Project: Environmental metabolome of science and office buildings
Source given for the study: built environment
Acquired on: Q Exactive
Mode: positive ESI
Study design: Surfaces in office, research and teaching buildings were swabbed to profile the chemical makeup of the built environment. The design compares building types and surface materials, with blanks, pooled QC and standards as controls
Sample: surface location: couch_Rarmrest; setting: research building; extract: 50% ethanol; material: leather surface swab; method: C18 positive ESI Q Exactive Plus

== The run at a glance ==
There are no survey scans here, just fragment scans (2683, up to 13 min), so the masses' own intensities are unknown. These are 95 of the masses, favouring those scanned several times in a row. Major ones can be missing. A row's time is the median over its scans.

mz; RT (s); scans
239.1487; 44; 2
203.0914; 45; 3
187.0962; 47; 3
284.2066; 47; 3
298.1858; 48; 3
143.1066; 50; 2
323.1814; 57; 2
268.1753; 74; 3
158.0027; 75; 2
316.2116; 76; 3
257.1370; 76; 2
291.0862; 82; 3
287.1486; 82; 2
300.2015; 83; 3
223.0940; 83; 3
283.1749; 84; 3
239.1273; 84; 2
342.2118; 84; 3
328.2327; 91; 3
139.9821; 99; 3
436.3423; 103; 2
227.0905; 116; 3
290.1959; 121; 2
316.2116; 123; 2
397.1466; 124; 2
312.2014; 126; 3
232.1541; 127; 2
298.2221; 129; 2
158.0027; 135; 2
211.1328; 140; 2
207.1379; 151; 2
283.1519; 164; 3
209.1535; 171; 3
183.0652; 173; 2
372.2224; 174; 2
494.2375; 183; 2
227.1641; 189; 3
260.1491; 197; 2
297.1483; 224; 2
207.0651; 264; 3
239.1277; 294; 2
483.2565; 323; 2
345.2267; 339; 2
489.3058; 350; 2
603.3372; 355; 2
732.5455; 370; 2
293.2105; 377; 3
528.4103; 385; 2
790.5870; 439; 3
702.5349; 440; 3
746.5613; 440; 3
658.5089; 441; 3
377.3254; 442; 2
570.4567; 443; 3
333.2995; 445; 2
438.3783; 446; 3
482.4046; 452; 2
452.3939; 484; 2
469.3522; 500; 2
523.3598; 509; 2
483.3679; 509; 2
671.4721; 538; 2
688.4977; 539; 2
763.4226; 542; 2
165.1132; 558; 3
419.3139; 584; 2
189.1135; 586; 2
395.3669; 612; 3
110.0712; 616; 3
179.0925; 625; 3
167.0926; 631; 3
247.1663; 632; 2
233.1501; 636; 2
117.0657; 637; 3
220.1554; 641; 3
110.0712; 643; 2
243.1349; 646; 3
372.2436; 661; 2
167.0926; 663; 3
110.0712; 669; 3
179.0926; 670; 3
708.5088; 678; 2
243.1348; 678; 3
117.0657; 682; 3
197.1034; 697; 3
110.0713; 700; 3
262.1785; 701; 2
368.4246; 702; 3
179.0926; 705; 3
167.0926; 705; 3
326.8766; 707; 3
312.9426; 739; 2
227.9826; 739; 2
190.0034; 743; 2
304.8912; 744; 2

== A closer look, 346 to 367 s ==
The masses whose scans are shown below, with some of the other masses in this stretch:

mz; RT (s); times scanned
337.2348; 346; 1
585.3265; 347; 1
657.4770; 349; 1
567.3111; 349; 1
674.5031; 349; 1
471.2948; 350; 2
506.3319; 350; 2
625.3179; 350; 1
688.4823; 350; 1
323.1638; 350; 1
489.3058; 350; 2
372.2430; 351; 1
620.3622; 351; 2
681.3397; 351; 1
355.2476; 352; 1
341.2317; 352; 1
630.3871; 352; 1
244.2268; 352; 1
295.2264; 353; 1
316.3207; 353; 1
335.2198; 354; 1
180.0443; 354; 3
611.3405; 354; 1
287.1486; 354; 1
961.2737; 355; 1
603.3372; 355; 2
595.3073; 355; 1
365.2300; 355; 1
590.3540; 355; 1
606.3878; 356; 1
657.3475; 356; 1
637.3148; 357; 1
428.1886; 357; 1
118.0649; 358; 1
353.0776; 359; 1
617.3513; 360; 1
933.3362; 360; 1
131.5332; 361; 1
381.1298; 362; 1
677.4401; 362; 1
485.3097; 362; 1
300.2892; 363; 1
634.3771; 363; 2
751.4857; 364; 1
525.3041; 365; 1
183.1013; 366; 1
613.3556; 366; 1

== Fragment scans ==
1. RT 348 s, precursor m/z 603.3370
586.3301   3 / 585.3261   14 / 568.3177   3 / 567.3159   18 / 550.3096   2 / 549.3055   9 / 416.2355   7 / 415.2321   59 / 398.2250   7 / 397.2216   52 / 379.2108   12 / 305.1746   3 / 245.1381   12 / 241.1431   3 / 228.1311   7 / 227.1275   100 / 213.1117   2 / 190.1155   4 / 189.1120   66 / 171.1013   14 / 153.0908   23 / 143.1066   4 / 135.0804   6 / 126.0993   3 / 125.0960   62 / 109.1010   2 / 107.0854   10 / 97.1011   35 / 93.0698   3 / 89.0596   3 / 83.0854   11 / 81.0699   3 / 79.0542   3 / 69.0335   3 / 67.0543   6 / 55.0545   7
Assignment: Ion formula probably C30H51O12+.
Peak formulas, by exact mass: 55.0545 = C4H7+; 67.0543 = C5H7+; 83.0854 = C6H11+; 97.1011 = C7H13+; 107.0854 = C8H11+; 125.0960 = C8H13O+; 135.0804 = C9H11O+; 143.1066 = C8H15O2+; 153.0908 = C9H13O2+; 171.1013 = C9H15O3+; 189.1120 = C9H17O4+; 227.1275 = C12H19O4+; 245.1381 = C12H21O5+; 379.2108 = C21H31O6+; 397.2216 = C21H33O7+; 415.2321 = C21H35O8+ (C9H16O4 lost); 549.3055 = C30H45O9+ (3 H2O lost); 567.3159 = C30H47O10+ (2 H2O lost); 585.3261 = C30H49O11+ (H2O lost)

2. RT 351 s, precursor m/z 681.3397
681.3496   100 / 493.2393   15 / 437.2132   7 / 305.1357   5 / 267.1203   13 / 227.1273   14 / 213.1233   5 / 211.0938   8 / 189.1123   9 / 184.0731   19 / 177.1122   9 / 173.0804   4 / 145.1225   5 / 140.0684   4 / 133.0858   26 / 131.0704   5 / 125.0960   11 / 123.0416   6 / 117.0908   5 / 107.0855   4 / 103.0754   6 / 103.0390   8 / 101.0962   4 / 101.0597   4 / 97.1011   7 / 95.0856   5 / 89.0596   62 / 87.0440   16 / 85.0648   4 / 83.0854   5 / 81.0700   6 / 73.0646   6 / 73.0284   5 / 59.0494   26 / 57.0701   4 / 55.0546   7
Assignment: Low-mass fragments fit 145.1225 C8H17O2+, 133.0858 C6H13O3+, 131.0704 C6H11O3+, 125.0960 C8H13O+, 117.0908 C6H13O2+, 107.0855 C8H11+, 103.0754 C5H11O2+, 103.0390 C4H7O3+, 101.0962 C6H13O+, 101.0597 C5H9O2+, 97.1011 C7H13+, 95.0856 C7H11+, 89.0596 C4H9O2+, 87.0440 C4H7O2+, 85.0648 C5H9O+, 83.0854 C6H11+, 81.0700 C6H9+, 73.0646 C4H9O+, 73.0284 C3H5O2+, 59.0494 C3H7O+, 57.0701 C4H9+, 55.0546 C4H7+. Often a marker: 133.0858 (polyethylene glycol unit), 89.0596 (polyethylene glycol unit); isomers are possible. Candidate ion formulas, none certain: C40H50NaO8+ 0.11. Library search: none.

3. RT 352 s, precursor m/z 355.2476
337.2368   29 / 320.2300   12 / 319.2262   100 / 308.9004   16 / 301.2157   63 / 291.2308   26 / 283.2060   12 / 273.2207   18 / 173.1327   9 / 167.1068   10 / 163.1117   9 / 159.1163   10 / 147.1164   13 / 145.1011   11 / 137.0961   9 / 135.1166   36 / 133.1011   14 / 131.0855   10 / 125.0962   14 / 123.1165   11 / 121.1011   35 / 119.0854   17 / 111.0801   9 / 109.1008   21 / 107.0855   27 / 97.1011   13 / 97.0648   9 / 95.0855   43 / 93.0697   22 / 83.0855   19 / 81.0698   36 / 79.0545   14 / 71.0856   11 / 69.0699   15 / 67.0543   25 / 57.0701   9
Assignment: Ion C20H35O5+, likely [M+H]+ of C20H34O5; structure open. Confidence 0.71.
Peak formulas, by exact mass: 57.0701 = C4H9+; 67.0543 = C5H7+; 69.0699 = C5H9+; 71.0856 = C5H11+; 79.0545 = C6H7+; 81.0698 = C6H9+; 83.0855 = C6H11+; 93.0697 = C7H9+; 95.0855 = C7H11+; 97.0648 = C6H9O+; 97.1011 = C7H13+; 107.0855 = C8H11+; 109.1008 = C8H13+; 111.0801 = C7H11O+; 119.0854 = C9H11+; 121.1011 = C9H13+; 123.1165 = C9H15+; 125.0962 = C8H13O+; 131.0855 = C10H11+; 133.1011 = C10H13+; 135.1166 = C10H15+; 137.0961 = C9H13O+; 145.1011 = C11H13+; 147.1164 = C11H15+; 159.1163 = C12H15+; 163.1117 = C11H15O+ (C9H20O4 lost); 167.1068 = C10H15O2+ (C10H20O3 lost); 173.1327 = C13H17+; 273.2207 = C19H29O+; 283.2060 = C20H27O+; 291.2308 = C19H31O2+ (CH2O2 + H2O lost); 301.2157 = C20H29O2+ (3 H2O lost); 319.2262 = C20H31O3+ (2 H2O lost); 337.2368 = C20H33O4+ (H2O lost)

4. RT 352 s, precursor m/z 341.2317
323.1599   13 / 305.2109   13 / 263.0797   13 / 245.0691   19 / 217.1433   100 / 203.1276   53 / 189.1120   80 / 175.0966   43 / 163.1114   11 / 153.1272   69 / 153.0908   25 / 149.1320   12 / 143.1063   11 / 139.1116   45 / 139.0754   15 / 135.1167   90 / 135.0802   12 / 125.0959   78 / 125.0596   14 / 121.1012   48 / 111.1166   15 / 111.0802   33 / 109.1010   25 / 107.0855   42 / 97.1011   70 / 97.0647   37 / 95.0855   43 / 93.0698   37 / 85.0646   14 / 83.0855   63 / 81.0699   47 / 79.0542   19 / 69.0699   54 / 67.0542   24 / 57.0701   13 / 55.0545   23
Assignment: Ion formula C19H33O5+; adduct and structure open. Confidence 0.97.
Peak formulas, by exact mass: 55.0545 = C4H7+; 57.0701 = C4H9+; 67.0542 = C5H7+; 69.0699 = C5H9+; 79.0542 = C6H7+; 81.0699 = C6H9+; 83.0855 = C6H11+; 85.0646 = C5H9O+; 93.0698 = C7H9+; 95.0855 = C7H11+; 97.0647 = C6H9O+; 97.1011 = C7H13+; 107.0855 = C8H11+; 109.1010 = C8H13+; 111.0802 = C7H11O+; 111.1166 = C8H15+; 121.1012 = C9H13+; 125.0596 = C7H9O2+; 125.0959 = C8H13O+; 135.0802 = C9H11O+; 135.1167 = C10H15+; 139.0754 = C8H11O2+; 139.1116 = C9H15O+; 143.1063 = C8H15O2+ (C11H18O3 lost); 149.1320 = C11H17+ (C8H16O5 lost); 153.0908 = C9H13O2+ (C10H20O3 lost); 153.1272 = C10H17O+ (C9H16O4 lost); 163.1114 = C11H15O+ (C8H18O4 lost); 175.0966 = C8H15O4+ (C11H18O lost); 189.1120 = C9H17O4+ (C10H16O lost); 203.1276 = C10H19O4+ (C9H14O lost); 217.1433 = C11H21O4+ (C8H12O lost); 305.2109 = C19H29O3+ (2 H2O lost)

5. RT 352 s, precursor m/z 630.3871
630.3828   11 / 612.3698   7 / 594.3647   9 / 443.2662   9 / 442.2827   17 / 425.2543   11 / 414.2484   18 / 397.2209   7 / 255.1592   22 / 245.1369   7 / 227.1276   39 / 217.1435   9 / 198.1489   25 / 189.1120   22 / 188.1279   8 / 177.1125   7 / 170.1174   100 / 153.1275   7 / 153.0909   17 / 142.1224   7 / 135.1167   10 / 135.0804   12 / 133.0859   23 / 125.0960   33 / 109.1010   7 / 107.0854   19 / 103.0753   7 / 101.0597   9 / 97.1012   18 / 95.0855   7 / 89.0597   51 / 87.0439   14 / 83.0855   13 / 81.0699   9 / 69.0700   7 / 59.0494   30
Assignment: Ion C32H56NO11+, likely [M+H]+ of C32H55NO11; structure open. Confidence 0.74.
Peak formulas, by exact mass: 59.0494 = C3H7O+; 69.0700 = C5H9+; 81.0699 = C6H9+; 83.0855 = C6H11+; 87.0439 = C4H7O2+; 89.0597 = C4H9O2+; 95.0855 = C7H11+; 97.1012 = C7H13+; 101.0597 = C5H9O2+; 103.0753 = C5H11O2+; 107.0854 = C8H11+; 109.1010 = C8H13+; 125.0960 = C8H13O+; 133.0859 = C6H13O3+; 135.0804 = C9H11O+; 135.1167 = C10H15+; 142.1224 = C8H16NO+; 153.0909 = C9H13O2+; 153.1275 = C10H17O+; 170.1174 = C9H16NO2+; 177.1125 = C8H17O4+; 188.1279 = C9H18NO3+; 189.1120 = C9H17O4+; 198.1489 = C11H20NO2+; 217.1435 = C11H21O4+; 227.1276 = C12H19O4+; 255.1592 = C14H23O4+; 397.2209 = C21H33O7+; 414.2484 = C21H36NO7+; 425.2543 = C23H37O7+; 594.3647 = C32H52NO9+ (2 H2O lost); 630.3828 = precursor

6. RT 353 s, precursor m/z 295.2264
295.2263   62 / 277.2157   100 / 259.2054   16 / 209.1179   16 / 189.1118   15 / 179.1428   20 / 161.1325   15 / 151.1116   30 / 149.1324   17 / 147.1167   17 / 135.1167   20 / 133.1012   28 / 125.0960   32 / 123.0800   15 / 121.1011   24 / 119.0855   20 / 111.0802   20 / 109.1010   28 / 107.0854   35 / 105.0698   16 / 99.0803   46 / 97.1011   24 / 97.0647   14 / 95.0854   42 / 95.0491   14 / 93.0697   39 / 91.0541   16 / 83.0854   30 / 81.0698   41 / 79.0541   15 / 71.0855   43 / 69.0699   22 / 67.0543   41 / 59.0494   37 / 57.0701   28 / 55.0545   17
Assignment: Ion formula C18H31O3+; adduct and structure open. Confidence 1.00.
Peak formulas, by exact mass: 55.0545 = C4H7+; 57.0701 = C4H9+; 59.0494 = C3H7O+; 67.0543 = C5H7+; 69.0699 = C5H9+; 71.0855 = C5H11+; 79.0541 = C6H7+; 81.0698 = C6H9+; 83.0854 = C6H11+; 91.0541 = C7H7+; 93.0697 = C7H9+; 95.0491 = C6H7O+; 95.0854 = C7H11+; 97.0647 = C6H9O+ (C12H22O2 lost); 97.1011 = C7H13+ (C11H18O3 lost); 99.0803 = C6H11O+ (C12H20O2 lost); 105.0698 = C8H9+ (C10H22O3 lost); 107.0854 = C8H11+ (C10H20O3 lost); 109.1010 = C8H13+ (C10H18O3 lost); 111.0802 = C7H11O+ (C11H20O2 lost); 119.0855 = C9H11+ (C9H20O3 lost); 121.1011 = C9H13+ (C9H18O3 lost); 123.0800 = C8H11O+ (C10H20O2 lost); 125.0960 = C8H13O+ (C10H18O2 lost); 133.1012 = C10H13+ (C8H18O3 lost); 135.1167 = C10H15+ (C8H16O3 lost); 147.1167 = C11H15+ (C7H16O3 lost); 149.1324 = C11H17+ (C7H14O3 lost); 151.1116 = C10H15O+ (C8H16O2 lost); 161.1325 = C12H17+ (C6H14O3 lost); 179.1428 = C12H19O+ (C6H12O2 lost); 209.1179 = C12H17O3+ (C6H14 lost); 259.2054 = C18H27O+ (2 H2O lost); 277.2157 = C18H29O2+ (H2O lost); 295.2263 = precursor

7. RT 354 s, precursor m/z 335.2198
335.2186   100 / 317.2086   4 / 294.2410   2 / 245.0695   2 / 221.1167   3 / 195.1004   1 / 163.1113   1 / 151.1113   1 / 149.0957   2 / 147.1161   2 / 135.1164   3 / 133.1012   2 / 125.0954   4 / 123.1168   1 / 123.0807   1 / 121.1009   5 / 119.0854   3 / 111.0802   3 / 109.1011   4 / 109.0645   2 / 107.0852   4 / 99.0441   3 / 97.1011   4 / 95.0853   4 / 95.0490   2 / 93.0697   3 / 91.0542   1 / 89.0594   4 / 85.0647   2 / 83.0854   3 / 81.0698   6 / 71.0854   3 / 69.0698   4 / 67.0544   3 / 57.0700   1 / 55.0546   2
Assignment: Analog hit: FA 18:3;O2 | [M+H-H2O]+ | delta +42.0106 | +C2H2O. That gives C20H31O4+. Treat the relationship as a lead only.
Peak formulas, by exact mass: 55.0546 = C4H7+; 67.0544 = C5H7+; 69.0698 = C5H9+; 81.0698 = C6H9+; 83.0854 = C6H11+; 85.0647 = C5H9O+; 91.0542 = C7H7+; 93.0697 = C7H9+; 95.0490 = C6H7O+; 95.0853 = C7H11+; 97.1011 = C7H13+; 99.0441 = C5H7O2+; 107.0852 = C8H11+; 109.0645 = C7H9O+; 109.1011 = C8H13+; 111.0802 = C7H11O+; 119.0854 = C9H11+; 121.1009 = C9H13+; 123.0807 = C8H11O+; 123.1168 = C9H15+; 125.0954 = C8H13O+; 133.1012 = C10H13+; 135.1164 = C10H15+; 147.1161 = C11H15+ (C9H16O4 lost); 149.0957 = C10H13O+ (C10H18O3 lost); 151.1113 = C10H15O+ (C10H16O3 lost); 163.1113 = C11H15O+ (C9H16O3 lost); 335.2186 = precursor

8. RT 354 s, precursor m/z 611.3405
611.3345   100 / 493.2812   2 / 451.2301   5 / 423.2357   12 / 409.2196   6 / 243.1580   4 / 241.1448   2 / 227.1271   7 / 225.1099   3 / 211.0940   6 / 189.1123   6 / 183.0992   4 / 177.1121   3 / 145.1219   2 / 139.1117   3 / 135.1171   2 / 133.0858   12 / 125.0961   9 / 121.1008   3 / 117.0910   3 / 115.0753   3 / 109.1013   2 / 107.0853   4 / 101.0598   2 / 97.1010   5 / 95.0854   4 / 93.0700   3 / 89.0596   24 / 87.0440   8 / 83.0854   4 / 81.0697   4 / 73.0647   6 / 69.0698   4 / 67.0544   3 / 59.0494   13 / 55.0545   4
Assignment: Low-mass fragments fit 145.1219 C8H17O2+, 139.1117 C9H15O+, 135.1171 C10H15+, 133.0858 C6H13O3+, 125.0961 C8H13O+, 121.1008 C9H13+, 117.0910 C6H13O2+, 115.0753 C6H11O2+, 109.1013 C8H13+, 107.0853 C8H11+, 101.0598 C5H9O2+, 97.1010 C7H13+, 95.0854 C7H11+, 93.0700 C7H9+, 89.0596 C4H9O2+, 87.0440 C4H7O2+, 83.0854 C6H11+, 81.0697 C6H9+, 73.0647 C4H9O+, 69.0698 C5H9+, 67.0544 C5H7+, 59.0494 C3H7O+, 55.0545 C4H7+. Often a marker: 133.0858 (polyethylene glycol unit), 89.0596 (polyethylene glycol unit); isomers are possible. No formula scored well. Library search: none.

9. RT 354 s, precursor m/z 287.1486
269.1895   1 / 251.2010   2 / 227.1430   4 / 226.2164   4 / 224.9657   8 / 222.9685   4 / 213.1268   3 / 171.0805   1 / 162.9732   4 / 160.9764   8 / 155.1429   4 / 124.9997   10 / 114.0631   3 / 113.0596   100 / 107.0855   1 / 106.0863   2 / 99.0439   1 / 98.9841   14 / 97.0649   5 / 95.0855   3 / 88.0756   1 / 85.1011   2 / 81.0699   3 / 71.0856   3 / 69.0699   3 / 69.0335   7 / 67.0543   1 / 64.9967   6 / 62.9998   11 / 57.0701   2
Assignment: [M+H]+ of C14H22O6; best candidate, uncertain: C=C(C)C(=O)OCCOCCOCCOC(=O)C(=C)C. Confidence 0.68. Likely class: Carboxylic acids and derivatives.
Ranked candidates for C14H22O6 [M+H]+: 0.68 C=C(C)C(=O)OCCOCCOCCOC(=O)C(=C)C; 0.32 not listed
Peak formulas, by exact mass: 69.0335 = C4H5O+; 97.0649 = C6H9O+ (C8H14O5 lost); 113.0596 = C6H9O2+ (C8H14O4 lost)

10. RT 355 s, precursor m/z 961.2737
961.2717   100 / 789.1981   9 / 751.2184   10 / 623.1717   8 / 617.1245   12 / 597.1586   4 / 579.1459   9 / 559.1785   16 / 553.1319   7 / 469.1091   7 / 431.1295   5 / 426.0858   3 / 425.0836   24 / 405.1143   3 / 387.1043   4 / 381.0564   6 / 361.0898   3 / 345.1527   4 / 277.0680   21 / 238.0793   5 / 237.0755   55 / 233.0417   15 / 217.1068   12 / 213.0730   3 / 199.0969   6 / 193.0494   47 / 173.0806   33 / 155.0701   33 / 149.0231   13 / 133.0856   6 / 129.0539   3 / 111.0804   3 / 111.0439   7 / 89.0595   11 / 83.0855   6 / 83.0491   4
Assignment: Low-mass fragments fit 155.0701 C8H11O3+, 133.0856 C6H13O3+, 111.0804 C7H11O+, 111.0439 C6H7O2+, 89.0595 C4H9O2+, 83.0855 C6H11+, 83.0491 C5H7O+. Often a marker: 89.0595 (polyethylene glycol unit); isomers are possible. No formula scored well. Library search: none.

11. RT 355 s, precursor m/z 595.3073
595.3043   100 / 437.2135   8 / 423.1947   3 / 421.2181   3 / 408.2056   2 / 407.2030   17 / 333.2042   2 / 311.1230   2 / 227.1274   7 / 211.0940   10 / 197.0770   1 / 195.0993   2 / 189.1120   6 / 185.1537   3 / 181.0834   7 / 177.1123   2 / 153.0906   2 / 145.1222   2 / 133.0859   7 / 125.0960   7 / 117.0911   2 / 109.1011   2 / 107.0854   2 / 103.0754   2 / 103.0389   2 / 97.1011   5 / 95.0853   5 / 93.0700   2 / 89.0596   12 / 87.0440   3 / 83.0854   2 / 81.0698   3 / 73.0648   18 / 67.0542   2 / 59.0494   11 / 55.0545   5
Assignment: Low-mass fragments fit 145.1222 C8H17O2+, 133.0859 C6H13O3+, 125.0960 C8H13O+, 117.0911 C6H13O2+, 109.1011 C8H13+, 107.0854 C8H11+, 103.0754 C5H11O2+, 103.0389 C4H7O3+, 97.1011 C7H13+, 95.0853 C7H11+, 93.0700 C7H9+, 89.0596 C4H9O2+, 87.0440 C4H7O2+, 83.0854 C6H11+, 81.0698 C6H9+, 73.0648 C4H9O+, 67.0542 C5H7+, 59.0494 C3H7O+, 55.0545 C4H7+. Often a marker: 133.0859 (polyethylene glycol unit), 89.0596 (polyethylene glycol unit); isomers are possible. Candidate ion formulas, none certain: C29H48NaO11+ 0.21. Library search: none.

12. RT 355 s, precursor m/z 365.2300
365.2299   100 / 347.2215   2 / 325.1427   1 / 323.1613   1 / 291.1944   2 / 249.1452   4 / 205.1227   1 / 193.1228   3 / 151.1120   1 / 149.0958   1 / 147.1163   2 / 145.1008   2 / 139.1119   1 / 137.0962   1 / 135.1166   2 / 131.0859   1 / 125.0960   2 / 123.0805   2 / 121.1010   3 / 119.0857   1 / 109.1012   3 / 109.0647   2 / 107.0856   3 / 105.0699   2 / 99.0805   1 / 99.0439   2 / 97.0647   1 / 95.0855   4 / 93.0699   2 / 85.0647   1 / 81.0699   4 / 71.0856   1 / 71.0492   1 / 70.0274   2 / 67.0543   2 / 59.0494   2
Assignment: Ion formula probably C19H34NaO5+. Another ion of the same compound would help confirm this. Confidence 0.57.
Peak formulas, by exact mass: 59.0494 = C3H7O+; 67.0543 = C5H7+; 71.0492 = C4H7O+; 71.0856 = C5H11+; 81.0699 = C6H9+; 85.0647 = C5H9O+; 93.0699 = C7H9+; 95.0855 = C7H11+; 97.0647 = C6H9O+; 99.0439 = C5H7O2+; 99.0805 = C6H11O+; 105.0699 = C8H9+; 107.0856 = C8H11+; 109.0647 = C7H9O+; 109.1012 = C8H13+; 119.0857 = C9H11+; 121.1010 = C9H13+; 123.0805 = C8H11O+; 125.0960 = C8H13O+; 131.0859 = C10H11+; 135.1166 = C10H15+; 137.0962 = C9H13O+; 139.1119 = C9H15O+; 145.1008 = C11H13+; 147.1163 = C11H15+; 149.0958 = C10H13O+; 151.1120 = C10H15O+; 193.1228 = C12H17O2+; 249.1452 = C13H22NaO3+ (C6H12O2 lost); 291.1944 = C18H27O3+; 365.2299 = precursor

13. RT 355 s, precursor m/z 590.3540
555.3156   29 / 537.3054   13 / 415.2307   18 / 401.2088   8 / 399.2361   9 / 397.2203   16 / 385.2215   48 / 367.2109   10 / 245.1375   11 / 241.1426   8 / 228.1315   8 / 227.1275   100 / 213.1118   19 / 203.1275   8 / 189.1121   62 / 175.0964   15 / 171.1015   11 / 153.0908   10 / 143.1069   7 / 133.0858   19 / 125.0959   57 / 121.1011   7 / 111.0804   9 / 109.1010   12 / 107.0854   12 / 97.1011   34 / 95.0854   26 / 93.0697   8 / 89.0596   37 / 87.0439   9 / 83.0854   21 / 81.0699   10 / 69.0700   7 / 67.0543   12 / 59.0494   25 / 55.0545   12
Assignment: Ion formula probably C29H52NO11+.
Peak formulas, by exact mass: 55.0545 = C4H7+; 59.0494 = C3H7O+; 67.0543 = C5H7+; 69.0700 = C5H9+; 81.0699 = C6H9+; 83.0854 = C6H11+; 87.0439 = C4H7O2+; 89.0596 = C4H9O2+; 93.0697 = C7H9+; 95.0854 = C7H11+; 97.1011 = C7H13+; 107.0854 = C8H11+; 109.1010 = C8H13+; 111.0804 = C7H11O+; 121.1011 = C9H13+; 125.0959 = C8H13O+; 133.0858 = C6H13O3+; 143.1069 = C8H15O2+; 153.0908 = C9H13O2+; 171.1015 = C9H15O3+; 175.0964 = C8H15O4+; 189.1121 = C9H17O4+; 203.1275 = C10H19O4+; 213.1118 = C11H17O4+; 227.1275 = C12H19O4+; 241.1426 = C13H21O4+; 245.1375 = C12H21O5+; 367.2109 = C20H31O6+; 385.2215 = C20H33O7+; 397.2203 = C21H33O7+ (C8H19NO4 lost); 399.2361 = C21H35O7+ (C8H17NO4 lost); 415.2307 = C21H35O8+ (C8H17NO3 lost); 537.3054 = C29H45O9+ (2 H2O + NH3 lost); 555.3156 = C29H47O10+ (H2O + NH3 lost)

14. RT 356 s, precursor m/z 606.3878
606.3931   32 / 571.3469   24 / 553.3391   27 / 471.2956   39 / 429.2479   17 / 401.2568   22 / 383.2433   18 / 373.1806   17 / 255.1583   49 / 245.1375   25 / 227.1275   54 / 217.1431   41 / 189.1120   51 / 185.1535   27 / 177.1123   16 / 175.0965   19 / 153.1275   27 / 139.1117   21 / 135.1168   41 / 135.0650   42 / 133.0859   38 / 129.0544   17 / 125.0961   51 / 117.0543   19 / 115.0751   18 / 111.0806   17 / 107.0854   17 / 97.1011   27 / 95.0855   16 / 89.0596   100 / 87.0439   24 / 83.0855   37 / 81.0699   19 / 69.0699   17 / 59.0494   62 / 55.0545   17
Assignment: Low-mass fragments fit 153.1275 C10H17O+, 139.1117 C9H15O+, 135.1168 C10H15+, 135.0650 C5H11O4+, 133.0859 C6H13O3+, 129.0544 C6H9O3+, 125.0961 C8H13O+, 117.0543 C5H9O3+, 115.0751 C6H11O2+, 111.0806 C7H11O+, 107.0854 C8H11+, 97.1011 C7H13+, 95.0855 C7H11+, 89.0596 C4H9O2+, 87.0439 C4H7O2+, 83.0855 C6H11+, 81.0699 C6H9+, 69.0699 C5H9+, 59.0494 C3H7O+, 55.0545 C4H7+. Often a marker: 133.0859 (polyethylene glycol unit), 89.0596 (polyethylene glycol unit); isomers are possible. No formula scored well. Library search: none.

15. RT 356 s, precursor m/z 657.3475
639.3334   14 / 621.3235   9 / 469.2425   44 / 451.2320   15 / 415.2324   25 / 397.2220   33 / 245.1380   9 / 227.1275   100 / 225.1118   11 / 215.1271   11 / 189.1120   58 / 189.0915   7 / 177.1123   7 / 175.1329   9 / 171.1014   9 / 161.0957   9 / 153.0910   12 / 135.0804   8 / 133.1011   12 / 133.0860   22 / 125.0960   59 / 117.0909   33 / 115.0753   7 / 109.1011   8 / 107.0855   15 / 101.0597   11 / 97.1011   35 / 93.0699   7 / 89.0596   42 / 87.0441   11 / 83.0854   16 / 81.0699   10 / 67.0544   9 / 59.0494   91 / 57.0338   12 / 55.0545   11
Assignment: Ion C33H53O13+, likely [M+H]+ of C33H52O13; structure open. Confidence 0.89. Likely class: Carboxylic acids and derivatives.
Peak formulas, by exact mass: 55.0545 = C4H7+; 57.0338 = C3H5O+; 59.0494 = C3H7O+; 67.0544 = C5H7+; 81.0699 = C6H9+; 83.0854 = C6H11+; 87.0441 = C4H7O2+; 89.0596 = C4H9O2+; 93.0699 = C7H9+; 97.1011 = C7H13+; 101.0597 = C5H9O2+; 107.0855 = C8H11+; 109.1011 = C8H13+; 115.0753 = C6H11O2+; 117.0909 = C6H13O2+; 125.0960 = C8H13O+; 133.0860 = C6H13O3+; 133.1011 = C10H13+; 135.0804 = C9H11O+; 153.0910 = C9H13O2+; 161.0957 = C11H13O+; 171.1014 = C9H15O3+; 175.1329 = C9H19O3+; 177.1123 = C8H17O4+; 189.0915 = C12H13O2+; 189.1120 = C9H17O4+; 215.1271 = C11H19O4+; 225.1118 = C12H17O4+; 227.1275 = C12H19O4+; 245.1380 = C12H21O5+; 397.2220 = C21H33O7+; 415.2324 = C21H35O8+; 451.2320 = C24H35O8+; 469.2425 = C24H37O9+ (C9H16O4 lost)

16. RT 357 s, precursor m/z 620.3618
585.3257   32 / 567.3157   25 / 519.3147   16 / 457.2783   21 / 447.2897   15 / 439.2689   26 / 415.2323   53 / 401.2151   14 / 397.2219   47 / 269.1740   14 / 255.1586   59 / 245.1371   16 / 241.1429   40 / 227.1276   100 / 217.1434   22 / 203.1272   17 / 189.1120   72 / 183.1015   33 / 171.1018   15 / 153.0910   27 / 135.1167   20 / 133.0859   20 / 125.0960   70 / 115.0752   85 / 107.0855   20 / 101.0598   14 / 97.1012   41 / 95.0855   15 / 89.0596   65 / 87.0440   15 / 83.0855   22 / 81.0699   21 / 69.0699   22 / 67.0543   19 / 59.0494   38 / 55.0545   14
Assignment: Ion formula probably C30H54NO12+.
Peak formulas, by exact mass: 55.0545 = C4H7+; 59.0494 = C3H7O+; 67.0543 = C5H7+; 69.0699 = C5H9+; 81.0699 = C6H9+; 83.0855 = C6H11+; 87.0440 = C4H7O2+; 89.0596 = C4H9O2+; 95.0855 = C7H11+; 97.1012 = C7H13+; 101.0598 = C5H9O2+; 107.0855 = C8H11+; 115.0752 = C6H11O2+; 125.0960 = C8H13O+; 133.0859 = C6H13O3+; 135.1167 = C10H15+; 153.0910 = C9H13O2+; 171.1018 = C9H15O3+; 183.1015 = C10H15O3+; 189.1120 = C9H17O4+; 203.1272 = C10H19O4+; 217.1434 = C11H21O4+; 227.1276 = C12H19O4+; 241.1429 = C13H21O4+; 255.1586 = C14H23O4+; 269.1740 = C15H25O4+; 397.2219 = C21H33O7+; 401.2151 = C20H33O8+; 415.2323 = C21H35O8+; 439.2689 = C24H39O7+ (C6H15NO5 lost); 457.2783 = C24H41O8+ (C6H13NO4 lost); 519.3147 = C26H47O10+ (C4H7NO2 lost); 567.3157 = C30H47O10+ (2 H2O + NH3 lost); 585.3257 = C30H49O11+ (H2O + NH3 lost)

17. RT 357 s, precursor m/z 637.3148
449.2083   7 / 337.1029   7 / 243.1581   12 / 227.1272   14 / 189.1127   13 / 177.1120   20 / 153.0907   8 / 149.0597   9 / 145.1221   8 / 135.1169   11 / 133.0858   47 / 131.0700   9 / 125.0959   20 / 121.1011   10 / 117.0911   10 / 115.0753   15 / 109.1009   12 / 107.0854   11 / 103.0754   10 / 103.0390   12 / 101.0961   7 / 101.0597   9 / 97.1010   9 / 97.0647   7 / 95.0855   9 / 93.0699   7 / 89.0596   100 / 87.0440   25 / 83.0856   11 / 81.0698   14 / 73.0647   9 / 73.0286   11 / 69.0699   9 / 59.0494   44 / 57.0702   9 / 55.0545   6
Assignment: Low-mass fragments fit 145.1221 C8H17O2+, 135.1169 C10H15+, 133.0858 C6H13O3+, 131.0700 C6H11O3+, 125.0959 C8H13O+, 121.1011 C9H13+, 117.0911 C6H13O2+, 115.0753 C6H11O2+, 109.1009 C8H13+, 107.0854 C8H11+, 103.0754 C5H11O2+, 103.0390 C4H7O3+, 101.0961 C6H13O+, 101.0597 C5H9O2+, 97.1010 C7H13+, 97.0647 C6H9O+, 95.0855 C7H11+, 93.0699 C7H9+, 89.0596 C4H9O2+, 87.0440 C4H7O2+, 83.0856 C6H11+, 81.0698 C6H9+, 73.0647 C4H9O+, 73.0286 C3H5O2+, 69.0699 C5H9+, 59.0494 C3H7O+, 57.0702 C4H9+, 55.0545 C4H7+. Often a marker: 133.0858 (polyethylene glycol unit), 89.0596 (polyethylene glycol unit); isomers are possible. No formula scored well. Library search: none.

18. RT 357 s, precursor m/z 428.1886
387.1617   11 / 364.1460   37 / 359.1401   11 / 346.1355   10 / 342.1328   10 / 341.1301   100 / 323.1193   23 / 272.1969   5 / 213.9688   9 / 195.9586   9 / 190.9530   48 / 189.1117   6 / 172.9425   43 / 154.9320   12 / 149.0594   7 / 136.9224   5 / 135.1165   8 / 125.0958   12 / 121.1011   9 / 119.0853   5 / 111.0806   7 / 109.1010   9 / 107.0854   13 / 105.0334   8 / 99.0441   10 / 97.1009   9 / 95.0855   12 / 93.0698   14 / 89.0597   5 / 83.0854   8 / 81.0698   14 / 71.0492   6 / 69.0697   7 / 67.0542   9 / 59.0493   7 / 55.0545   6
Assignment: Low-mass fragments fit 135.1165 C10H15+, 125.0958 C8H13O+, 121.1011 C9H13+, 119.0853 C9H11+, 111.0806 C7H11O+, 109.1010 C8H13+, 107.0854 C8H11+, 99.0441 C5H7O2+, 97.1009 C7H13+, 95.0855 C7H11+, 93.0698 C7H9+, 89.0597 C4H9O2+, 83.0854 C6H11+, 81.0698 C6H9+, 71.0492 C4H7O+, 69.0697 C5H9+, 67.0542 C5H7+, 59.0493 C3H7O+, 55.0545 C4H7+. No formula scored well. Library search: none.

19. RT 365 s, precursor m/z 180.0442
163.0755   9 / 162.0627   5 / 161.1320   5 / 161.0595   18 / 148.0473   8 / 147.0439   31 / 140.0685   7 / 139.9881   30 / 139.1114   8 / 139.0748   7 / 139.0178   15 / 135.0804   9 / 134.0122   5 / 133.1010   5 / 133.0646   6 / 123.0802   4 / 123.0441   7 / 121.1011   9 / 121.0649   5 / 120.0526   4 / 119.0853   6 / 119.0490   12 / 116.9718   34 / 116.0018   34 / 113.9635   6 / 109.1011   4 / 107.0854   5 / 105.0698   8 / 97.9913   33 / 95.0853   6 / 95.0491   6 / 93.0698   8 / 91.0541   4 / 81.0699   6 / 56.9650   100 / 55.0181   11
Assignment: Low-mass fragments fit 105.0698 C8H9+, 55.0181 C3H3O+. No formula scored well. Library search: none.

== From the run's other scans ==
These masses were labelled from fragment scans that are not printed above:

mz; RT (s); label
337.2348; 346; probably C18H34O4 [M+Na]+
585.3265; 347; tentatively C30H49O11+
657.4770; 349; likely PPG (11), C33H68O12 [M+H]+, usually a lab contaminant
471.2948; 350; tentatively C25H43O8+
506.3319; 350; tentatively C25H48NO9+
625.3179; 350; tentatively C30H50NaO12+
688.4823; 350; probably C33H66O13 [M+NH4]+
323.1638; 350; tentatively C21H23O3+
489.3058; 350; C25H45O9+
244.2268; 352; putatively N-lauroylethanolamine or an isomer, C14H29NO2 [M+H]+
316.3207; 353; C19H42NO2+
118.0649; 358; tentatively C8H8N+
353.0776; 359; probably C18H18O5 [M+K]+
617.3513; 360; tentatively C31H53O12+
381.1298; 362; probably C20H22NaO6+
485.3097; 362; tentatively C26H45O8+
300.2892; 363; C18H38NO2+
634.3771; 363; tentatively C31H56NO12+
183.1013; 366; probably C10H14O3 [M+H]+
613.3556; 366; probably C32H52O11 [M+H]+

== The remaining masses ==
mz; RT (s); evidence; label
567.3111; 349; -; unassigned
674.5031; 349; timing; probably [M+NH4]+ of the molecule that gives 657.4770 (likely PPG (11)), usually a lab contaminant
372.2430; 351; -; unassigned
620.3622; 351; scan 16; tentatively C30H54NO12+
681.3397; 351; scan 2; unassigned
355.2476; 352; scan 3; probably C20H34O5 [M+H]+
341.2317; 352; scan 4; C19H33O5+
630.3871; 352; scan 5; probably C32H55NO11 [M+H]+
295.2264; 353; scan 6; C18H31O3+
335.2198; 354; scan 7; C20H31O4+
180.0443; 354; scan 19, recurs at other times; unassigned (perhaps background, or a peak's tail)
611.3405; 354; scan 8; unassigned
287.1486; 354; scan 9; tentatively C=C(C)C(=O)OCCOCCOCCOC(=O)C(=C)C, C14H22O6 [M+H]+, usually a lab contaminant
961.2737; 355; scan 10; unassigned
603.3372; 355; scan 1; tentatively C30H51O12+
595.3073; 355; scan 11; unassigned
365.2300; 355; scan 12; tentatively C19H34NaO5+
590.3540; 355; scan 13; tentatively C29H52NO11+
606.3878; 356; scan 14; unassigned
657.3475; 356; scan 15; probably C33H52O13 [M+H]+
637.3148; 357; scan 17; unassigned
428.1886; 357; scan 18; unassigned
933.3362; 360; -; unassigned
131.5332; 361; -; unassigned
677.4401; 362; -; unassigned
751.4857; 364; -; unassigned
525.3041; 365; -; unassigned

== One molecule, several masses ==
- At 349 s, 2 masses probably come from one molecule, likely PPG (11) (C33H68O12), usually a lab contaminant: 657.4770 [M+H]+ and 674.5031 [M+NH4]+.